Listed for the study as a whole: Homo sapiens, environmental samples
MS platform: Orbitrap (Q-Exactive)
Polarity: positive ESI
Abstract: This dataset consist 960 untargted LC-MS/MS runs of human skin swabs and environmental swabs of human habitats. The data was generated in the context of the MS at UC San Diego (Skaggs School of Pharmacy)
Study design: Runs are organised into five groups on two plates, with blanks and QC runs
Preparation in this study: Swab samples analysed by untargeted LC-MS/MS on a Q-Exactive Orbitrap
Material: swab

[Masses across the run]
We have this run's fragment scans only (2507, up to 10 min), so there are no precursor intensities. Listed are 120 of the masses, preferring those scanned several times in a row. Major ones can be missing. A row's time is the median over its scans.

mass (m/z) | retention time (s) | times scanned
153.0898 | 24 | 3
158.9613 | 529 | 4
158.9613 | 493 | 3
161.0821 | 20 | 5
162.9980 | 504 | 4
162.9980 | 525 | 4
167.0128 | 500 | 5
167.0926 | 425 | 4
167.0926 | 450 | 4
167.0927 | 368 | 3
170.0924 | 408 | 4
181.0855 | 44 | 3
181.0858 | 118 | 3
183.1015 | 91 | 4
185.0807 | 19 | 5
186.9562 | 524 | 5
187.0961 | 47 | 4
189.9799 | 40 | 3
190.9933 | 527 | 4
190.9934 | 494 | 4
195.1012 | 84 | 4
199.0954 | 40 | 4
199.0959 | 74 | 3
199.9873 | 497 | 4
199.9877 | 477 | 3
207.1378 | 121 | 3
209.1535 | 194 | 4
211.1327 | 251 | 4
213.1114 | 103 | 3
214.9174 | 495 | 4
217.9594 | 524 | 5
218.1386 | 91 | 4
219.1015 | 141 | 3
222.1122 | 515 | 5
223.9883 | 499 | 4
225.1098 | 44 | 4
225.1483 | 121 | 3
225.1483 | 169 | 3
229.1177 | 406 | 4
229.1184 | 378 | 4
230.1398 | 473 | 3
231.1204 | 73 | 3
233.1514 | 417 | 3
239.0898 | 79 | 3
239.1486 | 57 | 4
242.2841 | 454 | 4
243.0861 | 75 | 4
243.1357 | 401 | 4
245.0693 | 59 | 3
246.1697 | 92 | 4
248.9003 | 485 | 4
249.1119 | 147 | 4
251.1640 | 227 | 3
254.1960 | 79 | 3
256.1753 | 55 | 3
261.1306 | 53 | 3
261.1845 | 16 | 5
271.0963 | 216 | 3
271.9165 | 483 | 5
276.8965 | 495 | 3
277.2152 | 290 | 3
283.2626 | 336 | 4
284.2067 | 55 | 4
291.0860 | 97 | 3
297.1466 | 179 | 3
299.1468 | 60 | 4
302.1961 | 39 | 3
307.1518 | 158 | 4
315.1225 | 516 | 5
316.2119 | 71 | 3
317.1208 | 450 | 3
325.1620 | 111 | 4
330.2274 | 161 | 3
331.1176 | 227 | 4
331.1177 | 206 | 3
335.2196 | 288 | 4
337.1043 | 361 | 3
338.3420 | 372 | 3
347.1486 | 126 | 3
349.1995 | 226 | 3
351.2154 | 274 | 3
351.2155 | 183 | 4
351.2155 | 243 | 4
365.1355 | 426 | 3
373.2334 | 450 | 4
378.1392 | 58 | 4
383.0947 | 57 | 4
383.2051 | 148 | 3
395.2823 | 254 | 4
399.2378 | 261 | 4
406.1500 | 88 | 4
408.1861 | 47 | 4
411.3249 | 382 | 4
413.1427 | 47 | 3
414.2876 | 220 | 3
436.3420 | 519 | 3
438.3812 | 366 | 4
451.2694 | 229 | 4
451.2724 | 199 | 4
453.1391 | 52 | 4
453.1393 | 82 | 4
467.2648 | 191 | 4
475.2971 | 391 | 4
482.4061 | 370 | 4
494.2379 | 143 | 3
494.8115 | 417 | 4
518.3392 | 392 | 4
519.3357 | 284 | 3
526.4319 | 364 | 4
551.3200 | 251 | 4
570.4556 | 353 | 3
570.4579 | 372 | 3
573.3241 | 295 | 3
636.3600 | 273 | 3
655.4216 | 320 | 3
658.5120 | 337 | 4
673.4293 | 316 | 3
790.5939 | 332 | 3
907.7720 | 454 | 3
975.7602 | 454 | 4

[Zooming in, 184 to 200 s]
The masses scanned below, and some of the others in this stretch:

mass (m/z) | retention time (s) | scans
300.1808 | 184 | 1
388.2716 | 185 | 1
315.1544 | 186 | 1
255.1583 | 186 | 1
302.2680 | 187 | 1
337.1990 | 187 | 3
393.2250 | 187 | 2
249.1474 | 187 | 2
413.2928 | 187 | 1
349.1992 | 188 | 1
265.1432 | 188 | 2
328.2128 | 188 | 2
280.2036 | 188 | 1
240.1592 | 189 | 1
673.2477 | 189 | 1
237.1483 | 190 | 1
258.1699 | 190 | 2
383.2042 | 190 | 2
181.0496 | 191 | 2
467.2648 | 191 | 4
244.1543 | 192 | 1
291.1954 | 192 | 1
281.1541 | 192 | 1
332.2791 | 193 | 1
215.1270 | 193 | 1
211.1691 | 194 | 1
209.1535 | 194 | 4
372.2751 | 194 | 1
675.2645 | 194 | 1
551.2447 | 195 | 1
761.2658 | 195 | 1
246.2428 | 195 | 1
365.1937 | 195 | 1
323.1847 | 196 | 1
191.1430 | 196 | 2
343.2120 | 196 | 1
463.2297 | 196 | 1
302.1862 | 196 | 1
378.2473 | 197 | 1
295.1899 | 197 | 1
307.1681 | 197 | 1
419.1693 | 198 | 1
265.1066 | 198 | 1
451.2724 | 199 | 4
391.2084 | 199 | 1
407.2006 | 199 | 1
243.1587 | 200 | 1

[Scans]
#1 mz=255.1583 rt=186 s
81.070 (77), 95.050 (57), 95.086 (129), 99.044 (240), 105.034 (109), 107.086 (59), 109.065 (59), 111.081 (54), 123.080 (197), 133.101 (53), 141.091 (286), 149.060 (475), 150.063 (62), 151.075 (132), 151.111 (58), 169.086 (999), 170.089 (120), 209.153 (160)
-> Likely formula C14H22O4 ([M+H]+, ion C14H23O4+).
Peak assignments:
81.070 C6H9+
95.050 C6H7O+
95.086 C7H11+
99.044 C5H7O2+
105.034 C7H5O+
107.086 C8H11+
109.065 C7H9O+
111.081 C7H11O+
141.091 C8H13O2+
151.075 C9H11O2+
151.111 C10H15O+
169.086 C9H13O3+
209.153 C13H21O2+

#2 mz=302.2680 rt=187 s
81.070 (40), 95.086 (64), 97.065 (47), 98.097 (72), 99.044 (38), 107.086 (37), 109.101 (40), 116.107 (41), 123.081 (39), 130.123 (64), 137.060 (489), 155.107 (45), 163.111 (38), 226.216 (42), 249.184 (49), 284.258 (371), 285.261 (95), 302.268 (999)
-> Formula C17H35NO3 ([M+H]+), rings plus double bonds: 1. No structure assigned.
Peak assignments:
81.070 C6H9+
95.086 C7H11+
97.065 C6H9O+
98.097 C6H12N+
99.044 C5H7O2+
107.086 C8H11+
109.101 C8H13+
116.107 C6H14NO+
130.123 C7H16NO+
155.107 C9H15O2+
163.111 C11H15O+
226.216 C14H28NO+
284.258 C17H34NO2+
302.268 C17H36NO3+ (precursor)

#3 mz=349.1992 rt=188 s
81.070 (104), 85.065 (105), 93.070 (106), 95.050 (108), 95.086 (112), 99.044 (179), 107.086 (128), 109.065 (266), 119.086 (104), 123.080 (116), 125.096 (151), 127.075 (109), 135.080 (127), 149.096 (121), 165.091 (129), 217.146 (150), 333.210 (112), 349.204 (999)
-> Low-mass fragments fit 127.075 C7H11O2+, 119.086 C9H11+, 109.065 C7H9O+, 107.086 C8H11+, 99.044 C5H7O2+, 95.086 C7H11+, 95.050 C6H7O+, 93.070 C7H9+, 85.065 C5H9O+, 81.070 C6H9+. Ranked ion formulas (unconfirmed): C20H29O5+, score 0.17. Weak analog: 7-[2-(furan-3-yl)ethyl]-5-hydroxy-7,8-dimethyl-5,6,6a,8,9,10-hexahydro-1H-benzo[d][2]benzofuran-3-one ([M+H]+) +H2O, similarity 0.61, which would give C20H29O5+.

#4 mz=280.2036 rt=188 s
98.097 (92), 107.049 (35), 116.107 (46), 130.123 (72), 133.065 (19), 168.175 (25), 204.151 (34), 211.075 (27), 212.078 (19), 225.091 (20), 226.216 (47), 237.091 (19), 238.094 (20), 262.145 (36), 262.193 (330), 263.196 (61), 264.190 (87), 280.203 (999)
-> Losses from the precursor: H2O to 262.193. Low-mass fragments fit 168.175 C11H22N+, 130.123 C7H16NO+, 116.107 C6H14NO+, 107.049 C7H7O+, 98.097 C6H12N+. Ranked ion formulas (unconfirmed): C14H31ClNO2+, score 0.10.

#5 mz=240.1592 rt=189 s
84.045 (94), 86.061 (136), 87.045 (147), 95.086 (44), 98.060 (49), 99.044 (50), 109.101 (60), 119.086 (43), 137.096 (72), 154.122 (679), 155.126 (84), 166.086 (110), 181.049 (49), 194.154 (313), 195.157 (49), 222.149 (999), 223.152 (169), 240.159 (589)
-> The ion is C13H22NO3+.
Peak assignments:
84.045 C4H6NO+
86.061 C4H8NO+
87.045 C4H7O2+
95.086 C7H11+
98.060 C5H8NO+
99.044 C5H7O2+
109.101 C8H13+
119.086 C9H11+
137.096 C9H13O+
154.122 C9H16NO+
166.086 C9H12NO2+
194.154 C12H20NO+
222.149 C13H20NO2+
240.159 C13H22NO3+ (precursor)

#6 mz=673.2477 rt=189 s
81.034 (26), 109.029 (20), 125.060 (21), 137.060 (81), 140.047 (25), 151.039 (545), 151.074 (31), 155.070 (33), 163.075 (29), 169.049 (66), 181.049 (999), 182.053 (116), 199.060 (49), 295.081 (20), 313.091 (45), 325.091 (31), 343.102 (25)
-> The ion is C34H41O14+.
Peak assignments:
137.060 C8H9O2+
151.039 C8H7O3+
169.049 C8H9O4+
181.049 C9H9O4+
199.060 C9H11O5+
313.091 C14H17O8+

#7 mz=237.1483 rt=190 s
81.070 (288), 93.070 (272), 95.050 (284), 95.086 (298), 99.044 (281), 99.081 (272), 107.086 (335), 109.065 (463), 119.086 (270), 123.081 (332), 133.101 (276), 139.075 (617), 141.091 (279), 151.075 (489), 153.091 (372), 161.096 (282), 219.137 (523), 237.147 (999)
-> Appears at about the same time as scan 1, and together they fit one molecule, C14H22O4, as [M+H]+ there and [M+H-H2O]+ here. That would make the ion C14H21O3+.
Peak assignments:
81.070 C6H9+
93.070 C7H9+
95.050 C6H7O+
95.086 C7H11+
99.044 C5H7O2+
99.081 C6H11O+
107.086 C8H11+
109.065 C7H9O+
119.086 C9H11+
139.075 C8H11O2+
141.091 C8H13O2+
151.075 C9H11O2+
161.096 C11H13O+
219.137 C14H19O2+
237.147 C14H21O3+ (precursor)

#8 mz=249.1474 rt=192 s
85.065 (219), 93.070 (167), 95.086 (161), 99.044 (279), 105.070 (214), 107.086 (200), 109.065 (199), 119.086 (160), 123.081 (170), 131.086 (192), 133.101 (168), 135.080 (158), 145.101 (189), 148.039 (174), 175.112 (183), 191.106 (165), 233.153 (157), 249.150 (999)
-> The ion is C15H21O3+.
Peak assignments:
85.065 C5H9O+
93.070 C7H9+
95.086 C7H11+
99.044 C5H7O2+
105.070 C8H9+
107.086 C8H11+
109.065 C7H9O+
119.086 C9H11+
131.086 C10H11+
145.101 C11H13+
175.112 C12H15O+
191.106 C12H15O2+
249.150 C15H21O3+ (precursor)

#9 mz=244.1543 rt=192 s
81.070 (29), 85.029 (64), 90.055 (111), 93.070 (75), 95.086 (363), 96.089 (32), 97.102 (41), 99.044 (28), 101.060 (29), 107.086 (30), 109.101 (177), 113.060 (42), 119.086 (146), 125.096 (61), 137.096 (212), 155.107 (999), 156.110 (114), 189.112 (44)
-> The ion is C12H22NO4+.
Peak assignments:
85.029 C4H5O2+
90.055 C3H8NO2+
93.070 C7H9+
95.086 C7H11+
97.102 C7H13+
109.101 C8H13+
113.060 C6H9O2+
119.086 C9H11+
137.096 C9H13O+
155.107 C9H15O2+
189.112 C9H17O4+

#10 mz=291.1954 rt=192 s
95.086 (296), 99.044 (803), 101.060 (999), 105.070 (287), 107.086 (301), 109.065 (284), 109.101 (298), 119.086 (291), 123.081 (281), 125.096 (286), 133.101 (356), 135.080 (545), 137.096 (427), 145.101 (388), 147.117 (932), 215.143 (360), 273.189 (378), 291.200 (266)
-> The ion is C18H27O3+.
Peak assignments:
95.086 C7H11+
99.044 C5H7O2+
101.060 C5H9O2+
105.070 C8H9+
107.086 C8H11+
109.065 C7H9O+
109.101 C8H13+
119.086 C9H11+
137.096 C9H13O+
145.101 C11H13+
147.117 C11H15+
215.143 C15H19O+

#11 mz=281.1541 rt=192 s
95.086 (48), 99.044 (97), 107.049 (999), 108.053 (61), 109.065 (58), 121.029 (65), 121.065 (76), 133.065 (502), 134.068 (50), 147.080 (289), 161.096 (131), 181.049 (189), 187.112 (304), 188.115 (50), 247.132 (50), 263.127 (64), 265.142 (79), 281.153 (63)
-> The ion is C19H21O2+.
Peak assignments:
95.086 C7H11+
99.044 C5H7O2+
107.049 C7H7O+
109.065 C7H9O+
121.029 C7H5O2+
121.065 C8H9O+
133.065 C9H9O+
147.080 C10H11O+
161.096 C11H13O+
187.112 C13H15O+
281.153 C19H21O2+ (precursor)

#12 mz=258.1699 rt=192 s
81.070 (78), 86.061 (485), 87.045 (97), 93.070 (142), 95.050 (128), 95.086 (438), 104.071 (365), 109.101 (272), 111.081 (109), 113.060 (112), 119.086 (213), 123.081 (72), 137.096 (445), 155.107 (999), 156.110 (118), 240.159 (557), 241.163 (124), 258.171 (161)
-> Likely formula C13H23NO4 ([M+H]+, ion C13H24NO4+).
Peak assignments:
81.070 C6H9+
86.061 C4H8NO+
87.045 C4H7O2+
93.070 C7H9+
95.050 C6H7O+
95.086 C7H11+
104.071 C4H10NO2+
109.101 C8H13+
111.081 C7H11O+
113.060 C6H9O2+
119.086 C9H11+
137.096 C9H13O+
155.107 C9H15O2+
240.159 C13H22NO3+
258.171 C13H24NO4+ (precursor)

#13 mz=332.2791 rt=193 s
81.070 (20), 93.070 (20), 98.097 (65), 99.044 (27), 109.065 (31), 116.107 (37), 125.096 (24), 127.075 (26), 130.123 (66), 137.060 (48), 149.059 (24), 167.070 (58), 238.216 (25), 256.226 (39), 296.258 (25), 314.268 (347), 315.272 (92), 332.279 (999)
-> Ion formula probably C18H38NO4+.
Peak assignments:
81.070 C6H9+
93.070 C7H9+
98.097 C6H12N+
99.044 C5H7O2+
109.065 C7H9O+
116.107 C6H14NO+
127.075 C7H11O2+
130.123 C7H16NO+
137.060 C8H9O2+
238.216 C15H28NO+
256.226 C15H30NO2+
296.258 C18H34NO2+
314.268 C18H36NO3+
332.279 C18H38NO4+ (precursor)

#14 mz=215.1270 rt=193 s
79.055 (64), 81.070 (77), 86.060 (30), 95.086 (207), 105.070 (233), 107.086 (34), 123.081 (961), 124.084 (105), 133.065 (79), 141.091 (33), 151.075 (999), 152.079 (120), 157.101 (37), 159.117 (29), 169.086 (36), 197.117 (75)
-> Likely formula C11H18O4 ([M+H]+, ion C11H19O4+).
Peak assignments:
79.055 C6H7+
81.070 C6H9+
95.086 C7H11+
105.070 C8H9+
133.065 C9H9O+
151.075 C9H11O2+
197.117 C11H17O3+

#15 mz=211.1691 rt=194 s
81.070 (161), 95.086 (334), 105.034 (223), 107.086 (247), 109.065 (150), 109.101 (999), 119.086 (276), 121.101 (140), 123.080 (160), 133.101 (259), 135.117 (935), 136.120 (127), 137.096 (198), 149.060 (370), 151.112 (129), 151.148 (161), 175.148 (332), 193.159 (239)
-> Likely formula C13H22O2 ([M+H]+, ion C13H23O2+).
Peak assignments:
81.070 C6H9+
95.086 C7H11+
107.086 C8H11+
109.065 C7H9O+
109.101 C8H13+
135.117 C10H15+
137.096 C9H13O+
151.112 C10H15O+
151.148 C11H19+
175.148 C13H19+
193.159 C13H21O+

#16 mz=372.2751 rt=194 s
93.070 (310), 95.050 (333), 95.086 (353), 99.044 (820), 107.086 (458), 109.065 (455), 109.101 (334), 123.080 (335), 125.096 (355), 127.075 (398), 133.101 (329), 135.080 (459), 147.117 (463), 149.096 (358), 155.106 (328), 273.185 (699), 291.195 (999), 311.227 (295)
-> Ion formula probably C20H38NO5+. A better scan would help confirm this.
Peak assignments:
93.070 C7H9+
95.050 C6H7O+
95.086 C7H11+
99.044 C5H7O2+
107.086 C8H11+
109.065 C7H9O+
109.101 C8H13+
127.075 C7H11O2+
147.117 C11H15+
155.106 C9H15O2+
273.185 C18H25O2+
291.195 C18H27O3+

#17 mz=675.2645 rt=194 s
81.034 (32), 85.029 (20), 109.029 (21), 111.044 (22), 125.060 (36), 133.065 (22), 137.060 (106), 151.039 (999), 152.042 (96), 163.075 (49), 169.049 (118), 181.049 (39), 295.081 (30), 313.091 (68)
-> [M+H]+ of C34H42O14; a weak lead is COc1cc(CC(CO)C(CO)Cc2ccc(OC3OC(COC(=O)c4ccc(O)c(OC)c4)C(O)C(O)C3O)c(OC)c2)ccc1O or something close to it.
Peak assignments:
137.060 C8H9O2+
151.039 C8H7O3+
163.075 C10H11O2+
169.049 C8H9O4+
313.091 C14H17O8+
Chance of each structure for C34H42O14 [M+H]+:
COc1cc(CC(CO)C(CO)Cc2ccc(OC3OC(COC(=O)c4ccc(O)c(OC)c4)C(O)C(O)C3O)c(OC)c2)ccc1O 41%
not listed 59%

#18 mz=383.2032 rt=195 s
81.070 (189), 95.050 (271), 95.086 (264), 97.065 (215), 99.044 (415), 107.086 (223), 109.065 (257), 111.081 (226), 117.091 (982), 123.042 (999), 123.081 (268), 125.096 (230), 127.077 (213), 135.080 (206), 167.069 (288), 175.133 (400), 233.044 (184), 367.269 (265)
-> Low-mass fragments fit 117.091 C6H13O2+, 111.081 C7H11O+, 109.065 C7H9O+, 107.086 C8H11+, 99.044 C5H7O2+, 97.065 C6H9O+, 95.086 C7H11+, 95.050 C6H7O+, 81.070 C6H9+. Ranked ion formulas (unconfirmed): C18H32NaO7+, score 0.23.

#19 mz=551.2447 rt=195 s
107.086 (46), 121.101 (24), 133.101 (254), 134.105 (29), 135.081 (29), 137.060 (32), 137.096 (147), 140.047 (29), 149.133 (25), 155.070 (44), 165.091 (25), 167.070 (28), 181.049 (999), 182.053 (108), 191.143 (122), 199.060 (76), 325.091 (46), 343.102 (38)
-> Ranked ion formulas (unconfirmed): C23H39N2O13+, score 0.55. Under C23H39N2O13+: fragments: 199.060 C9H11O5+, 191.143 C13H19O+, 181.049 C9H9O4+, 155.070 C8H11O3+, 137.096 C9H13O+, 107.086 C8H11+.

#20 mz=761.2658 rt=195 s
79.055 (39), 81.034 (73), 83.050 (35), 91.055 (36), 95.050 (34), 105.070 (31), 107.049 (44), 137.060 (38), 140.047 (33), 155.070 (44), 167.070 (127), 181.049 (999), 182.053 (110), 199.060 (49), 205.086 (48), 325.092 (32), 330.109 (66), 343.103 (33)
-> The ion is C37H45O17+.
Peak assignments:
81.034 C5H5O+
107.049 C7H7O+
155.070 C8H11O3+
167.070 C9H11O3+
181.049 C9H9O4+
199.060 C9H11O5+
205.086 C12H13O3+

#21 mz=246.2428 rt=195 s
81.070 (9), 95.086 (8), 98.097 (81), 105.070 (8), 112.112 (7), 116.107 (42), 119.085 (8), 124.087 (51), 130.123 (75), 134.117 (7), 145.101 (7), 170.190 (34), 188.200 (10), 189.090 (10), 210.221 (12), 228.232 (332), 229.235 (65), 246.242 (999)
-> Likely 1-[2-hydroxypropyl(octyl)amino]propan-2-ol, CCCCCCCCN(CC(C)O)CC(C)O (C14H31NO2, [M+H]+).
Peak assignments:
98.097 C6H12N+
116.107 C6H14NO+
130.123 C7H16NO+
170.190 C11H24N+
228.232 C14H30NO+
246.242 C14H32NO2+ (precursor)
Chance of each structure for C14H31NO2 [M+H]+:
1-[2-hydroxypropyl(octyl)amino]propan-2-ol, CCCCCCCCN(CC(C)O)CC(C)O 72%
not listed 28%

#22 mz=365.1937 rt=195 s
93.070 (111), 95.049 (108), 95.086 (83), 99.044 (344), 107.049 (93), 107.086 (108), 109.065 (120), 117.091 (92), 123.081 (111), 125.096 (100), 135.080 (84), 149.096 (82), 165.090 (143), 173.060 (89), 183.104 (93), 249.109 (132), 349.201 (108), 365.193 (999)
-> Likely formula C18H30O6 ([M+Na]+, ion C18H30NaO6+). Another ion of the same compound would help confirm this.
Peak assignments:
93.070 C7H9+
95.049 C6H7O+
95.086 C7H11+
99.044 C5H7O2+
107.049 C7H7O+
107.086 C8H11+
109.065 C7H9O+
117.091 C6H13O2+
173.060 C11H9O2+
249.109 C12H18NaO4+
365.193 C18H30NaO6+ (precursor)

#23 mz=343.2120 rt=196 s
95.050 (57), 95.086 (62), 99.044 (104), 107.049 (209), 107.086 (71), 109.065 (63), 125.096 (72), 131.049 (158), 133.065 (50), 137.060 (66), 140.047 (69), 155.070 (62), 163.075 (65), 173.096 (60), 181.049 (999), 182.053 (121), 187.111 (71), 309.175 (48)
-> Comes out with scan 22, and the two masses fit one molecule, C18H30O6, as [M+Na]+ there and [M+H]+ here. So this ion is probably C18H31O6+.
Peak assignments:
95.050 C6H7O+
95.086 C7H11+
99.044 C5H7O2+
107.049 C7H7O+
107.086 C8H11+
109.065 C7H9O+
131.049 C9H7O+
133.065 C9H9O+
137.060 C8H9O2+
155.070 C8H11O3+
163.075 C10H11O2+
173.096 C12H13O+
181.049 C9H9O4+
187.111 C13H15O+

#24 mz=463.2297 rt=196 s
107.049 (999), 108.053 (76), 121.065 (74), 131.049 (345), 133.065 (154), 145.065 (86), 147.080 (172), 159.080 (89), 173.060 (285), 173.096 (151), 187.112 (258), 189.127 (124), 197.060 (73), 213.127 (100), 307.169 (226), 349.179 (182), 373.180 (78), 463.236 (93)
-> Formula C25H34O8, ion [M+H]+. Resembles 2-[1,7-bis(4-hydroxyphenyl)heptan-3-yloxy]-6-(hydroxymethyl)oxane-3,4,5-triol (OCC1OC(OC(CCCCc2ccc(O)cc2)CCc2ccc(O)cc2)C(O)C(O)C1O) but not peak for peak; possibly an isomer.
Peak assignments:
107.049 C7H7O+
121.065 C8H9O+
131.049 C9H7O+
133.065 C9H9O+
145.065 C10H9O+
147.080 C10H11O+
159.080 C11H11O+
173.060 C11H9O2+
173.096 C12H13O+
187.112 C13H15O+
189.127 C13H17O+
197.060 C13H9O2+
213.127 C15H17O+
349.179 C23H25O3+
373.180 C25H25O3+
463.236 C25H35O8+ (precursor)

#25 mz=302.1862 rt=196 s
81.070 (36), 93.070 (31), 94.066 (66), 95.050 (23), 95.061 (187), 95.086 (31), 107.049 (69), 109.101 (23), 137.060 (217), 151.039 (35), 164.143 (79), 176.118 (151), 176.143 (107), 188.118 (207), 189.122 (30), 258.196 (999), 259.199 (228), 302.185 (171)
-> Formula C17H23N3O2 ([M+H]+), rings plus double bonds: 8. No structure assigned.
Peak assignments:
94.066 C6H8N+
95.061 C5H7N2+
107.049 C7H7O+
137.060 C8H9O2+
164.143 C11H18N+
176.118 C10H14N3+
176.143 C12H18N+
188.118 C11H14N3+
258.196 C16H24N3+
302.185 C17H24N3O2+ (precursor)

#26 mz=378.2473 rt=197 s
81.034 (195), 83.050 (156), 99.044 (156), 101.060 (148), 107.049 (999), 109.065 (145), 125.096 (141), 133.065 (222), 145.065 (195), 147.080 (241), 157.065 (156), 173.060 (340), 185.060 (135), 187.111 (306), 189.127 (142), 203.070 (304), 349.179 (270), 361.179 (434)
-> Likely formula C18H32O7 ([M+NH4]+, ion C18H36NO7+). A better scan would help confirm this.
Peak assignments:
81.034 C5H5O+
83.050 C5H7O+
99.044 C5H7O2+
101.060 C5H9O2+
107.049 C7H7O+
109.065 C7H9O+
133.065 C9H9O+
145.065 C10H9O+
147.080 C10H11O+
157.065 C11H9O+
173.060 C11H9O2+
185.060 C12H9O2+
187.111 C13H15O+
189.127 C13H17O+
203.070 C12H11O3+

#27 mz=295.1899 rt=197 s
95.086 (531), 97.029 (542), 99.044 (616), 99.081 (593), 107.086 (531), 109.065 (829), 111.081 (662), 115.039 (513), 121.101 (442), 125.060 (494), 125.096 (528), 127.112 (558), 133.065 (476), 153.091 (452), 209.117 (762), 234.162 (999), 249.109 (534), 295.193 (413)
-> Likely formula C17H26O4 ([M+H]+, ion C17H27O4+).
Peak assignments:
95.086 C7H11+
97.029 C5H5O2+
99.044 C5H7O2+
99.081 C6H11O+
107.086 C8H11+
109.065 C7H9O+
111.081 C7H11O+
115.039 C5H7O3+
125.060 C7H9O2+
127.112 C8H15O+
133.065 C9H9O+
209.117 C12H17O3+
234.162 C15H22O2+•
295.193 C17H27O4+ (precursor)

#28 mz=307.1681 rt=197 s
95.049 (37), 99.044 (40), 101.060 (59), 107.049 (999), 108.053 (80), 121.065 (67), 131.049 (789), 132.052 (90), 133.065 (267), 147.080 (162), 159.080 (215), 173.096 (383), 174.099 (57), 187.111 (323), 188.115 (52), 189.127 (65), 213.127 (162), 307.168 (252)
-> The ion is C21H23O2+.
Peak assignments:
99.044 C5H7O2+
101.060 C5H9O2+
107.049 C7H7O+
121.065 C8H9O+
131.049 C9H7O+
133.065 C9H9O+
147.080 C10H11O+
159.080 C11H11O+
173.096 C12H13O+
187.111 C13H15O+
189.127 C13H17O+
213.127 C15H17O+
307.168 C21H23O2+ (precursor)

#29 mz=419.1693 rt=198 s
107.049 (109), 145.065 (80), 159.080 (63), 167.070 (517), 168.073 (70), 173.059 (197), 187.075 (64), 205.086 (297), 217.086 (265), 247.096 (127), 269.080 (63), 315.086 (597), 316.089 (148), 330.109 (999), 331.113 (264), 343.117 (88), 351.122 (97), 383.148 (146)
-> [M+H]+ of C22H26O8; probably syringaresinol, COc1cc(C2OCC3C(c4cc(OC)c(O)c(OC)c4)OCC23)cc(OC)c1O or a near isomer.
Peak assignments:
107.049 C7H7O+
145.065 C10H9O+
159.080 C11H11O+
167.070 C9H11O3+
173.059 C11H9O2+
187.075 C12H11O2+
205.086 C12H13O3+
217.086 C13H13O3+
247.096 C14H15O4+
269.080 C16H13O4+
315.086 C17H15O6+
330.109 C18H18O6+•
343.117 C19H19O6+
351.122 C21H19O5+
383.148 C22H23O6+
Chance of each structure for C22H26O8 [M+H]+:
syringaresinol, COc1cc(C2OCC3C(c4cc(OC)c(O)c(OC)c4)OCC23)cc(OC)c1O 33%
not listed 67%

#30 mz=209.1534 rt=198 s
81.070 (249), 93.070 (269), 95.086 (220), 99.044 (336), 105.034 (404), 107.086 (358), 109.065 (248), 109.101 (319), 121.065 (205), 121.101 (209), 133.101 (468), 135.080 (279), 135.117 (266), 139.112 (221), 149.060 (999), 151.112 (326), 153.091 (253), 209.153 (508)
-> The ion is C13H21O2+.
Peak assignments:
81.070 C6H9+
93.070 C7H9+
95.086 C7H11+
99.044 C5H7O2+
105.034 C7H5O+
107.086 C8H11+
109.065 C7H9O+
109.101 C8H13+
121.065 C8H9O+
135.117 C10H15+
139.112 C9H15O+
151.112 C10H15O+
209.153 C13H21O2+ (precursor)

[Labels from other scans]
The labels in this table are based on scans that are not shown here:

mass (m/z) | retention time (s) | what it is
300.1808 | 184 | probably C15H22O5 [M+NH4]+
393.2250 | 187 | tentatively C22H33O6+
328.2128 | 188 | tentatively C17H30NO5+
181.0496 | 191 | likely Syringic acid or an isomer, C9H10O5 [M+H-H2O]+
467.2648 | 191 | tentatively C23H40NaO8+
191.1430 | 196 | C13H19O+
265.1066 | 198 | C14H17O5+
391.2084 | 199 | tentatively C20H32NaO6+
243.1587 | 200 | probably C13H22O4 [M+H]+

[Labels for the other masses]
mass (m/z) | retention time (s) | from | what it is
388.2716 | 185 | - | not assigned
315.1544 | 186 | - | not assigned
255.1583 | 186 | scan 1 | probably C14H22O4 [M+H]+
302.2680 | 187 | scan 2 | probably C17H35NO3 [M+H]+
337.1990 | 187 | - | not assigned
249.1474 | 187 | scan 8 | C15H21O3+
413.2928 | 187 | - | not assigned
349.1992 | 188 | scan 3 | not assigned
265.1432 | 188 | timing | probably [M+H-H2O]+ of the molecule that gives 300.1808 (C15H22O5)
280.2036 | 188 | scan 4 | not assigned
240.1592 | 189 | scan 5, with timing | probably [M+H-H2O]+ of the molecule that gives 258.1699 (C13H23NO4)
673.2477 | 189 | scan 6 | C34H41O14+
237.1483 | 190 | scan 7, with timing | probably [M+H-H2O]+ of the molecule that gives 255.1583 (C14H22O4)
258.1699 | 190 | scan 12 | probably C13H23NO4 [M+H]+
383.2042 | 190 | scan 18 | not assigned
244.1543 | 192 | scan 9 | C12H22NO4+
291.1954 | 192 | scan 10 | C18H27O3+
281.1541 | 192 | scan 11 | C19H21O2+
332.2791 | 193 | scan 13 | tentatively C18H38NO4+
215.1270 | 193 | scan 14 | probably C11H18O4 [M+H]+
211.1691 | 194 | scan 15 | probably C13H22O2 [M+H]+
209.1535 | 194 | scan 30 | C13H21O2+
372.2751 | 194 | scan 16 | tentatively C20H38NO5+
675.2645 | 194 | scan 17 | tentatively COc1cc(CC(CO)C(CO)Cc2ccc(OC3OC(COC(=O)c4ccc(O)c(OC)c4)C(O)C(O)C3O)c(OC)c2)ccc1O or an isomer, C34H42O14 [M+H]+
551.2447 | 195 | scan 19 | not assigned
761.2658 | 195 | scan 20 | C37H45O17+
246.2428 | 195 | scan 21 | likely 1-[2-hydroxypropyl(octyl)amino]propan-2-ol, C14H31NO2 [M+H]+, usually a lab contaminant
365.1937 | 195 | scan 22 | probably C18H30O6 [M+Na]+
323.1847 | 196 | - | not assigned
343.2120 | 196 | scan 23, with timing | probably [M+H]+ of the molecule that gives 365.1937 (C18H30O6)
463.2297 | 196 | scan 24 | tentatively 2-[1,7-bis(4-hydroxyphenyl)heptan-3-yloxy]-6-(hydroxymethyl)oxane-3,4,5-triol or an isomer, C25H34O8 [M+H]+
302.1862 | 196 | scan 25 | probably C17H23N3O2 [M+H]+
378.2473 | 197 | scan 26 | probably C18H32O7 [M+NH4]+
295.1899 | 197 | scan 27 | probably C17H26O4 [M+H]+
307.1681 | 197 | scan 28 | C21H23O2+
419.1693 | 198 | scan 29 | likely syringaresinol or an isomer, C22H26O8 [M+H]+
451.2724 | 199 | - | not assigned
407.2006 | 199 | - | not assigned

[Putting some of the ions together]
- At 184 s, 2 masses probably come from one molecule, C15H22O5: 300.1808 [M+NH4]+ and 265.1432 [M+H-H2O]+.
- At 186 s, 2 masses probably come from one molecule, C14H22O4: 255.1583 [M+H]+ and 237.1483 [M+H-H2O]+.
- At 190 s, 2 masses probably come from one molecule, C13H23NO4: 258.1699 [M+H]+ and 240.1592 [M+H-H2O]+.
- At 195 s, 2 masses probably come from one molecule, C18H30O6: 365.1937 [M+Na]+ and 343.2120 [M+H]+.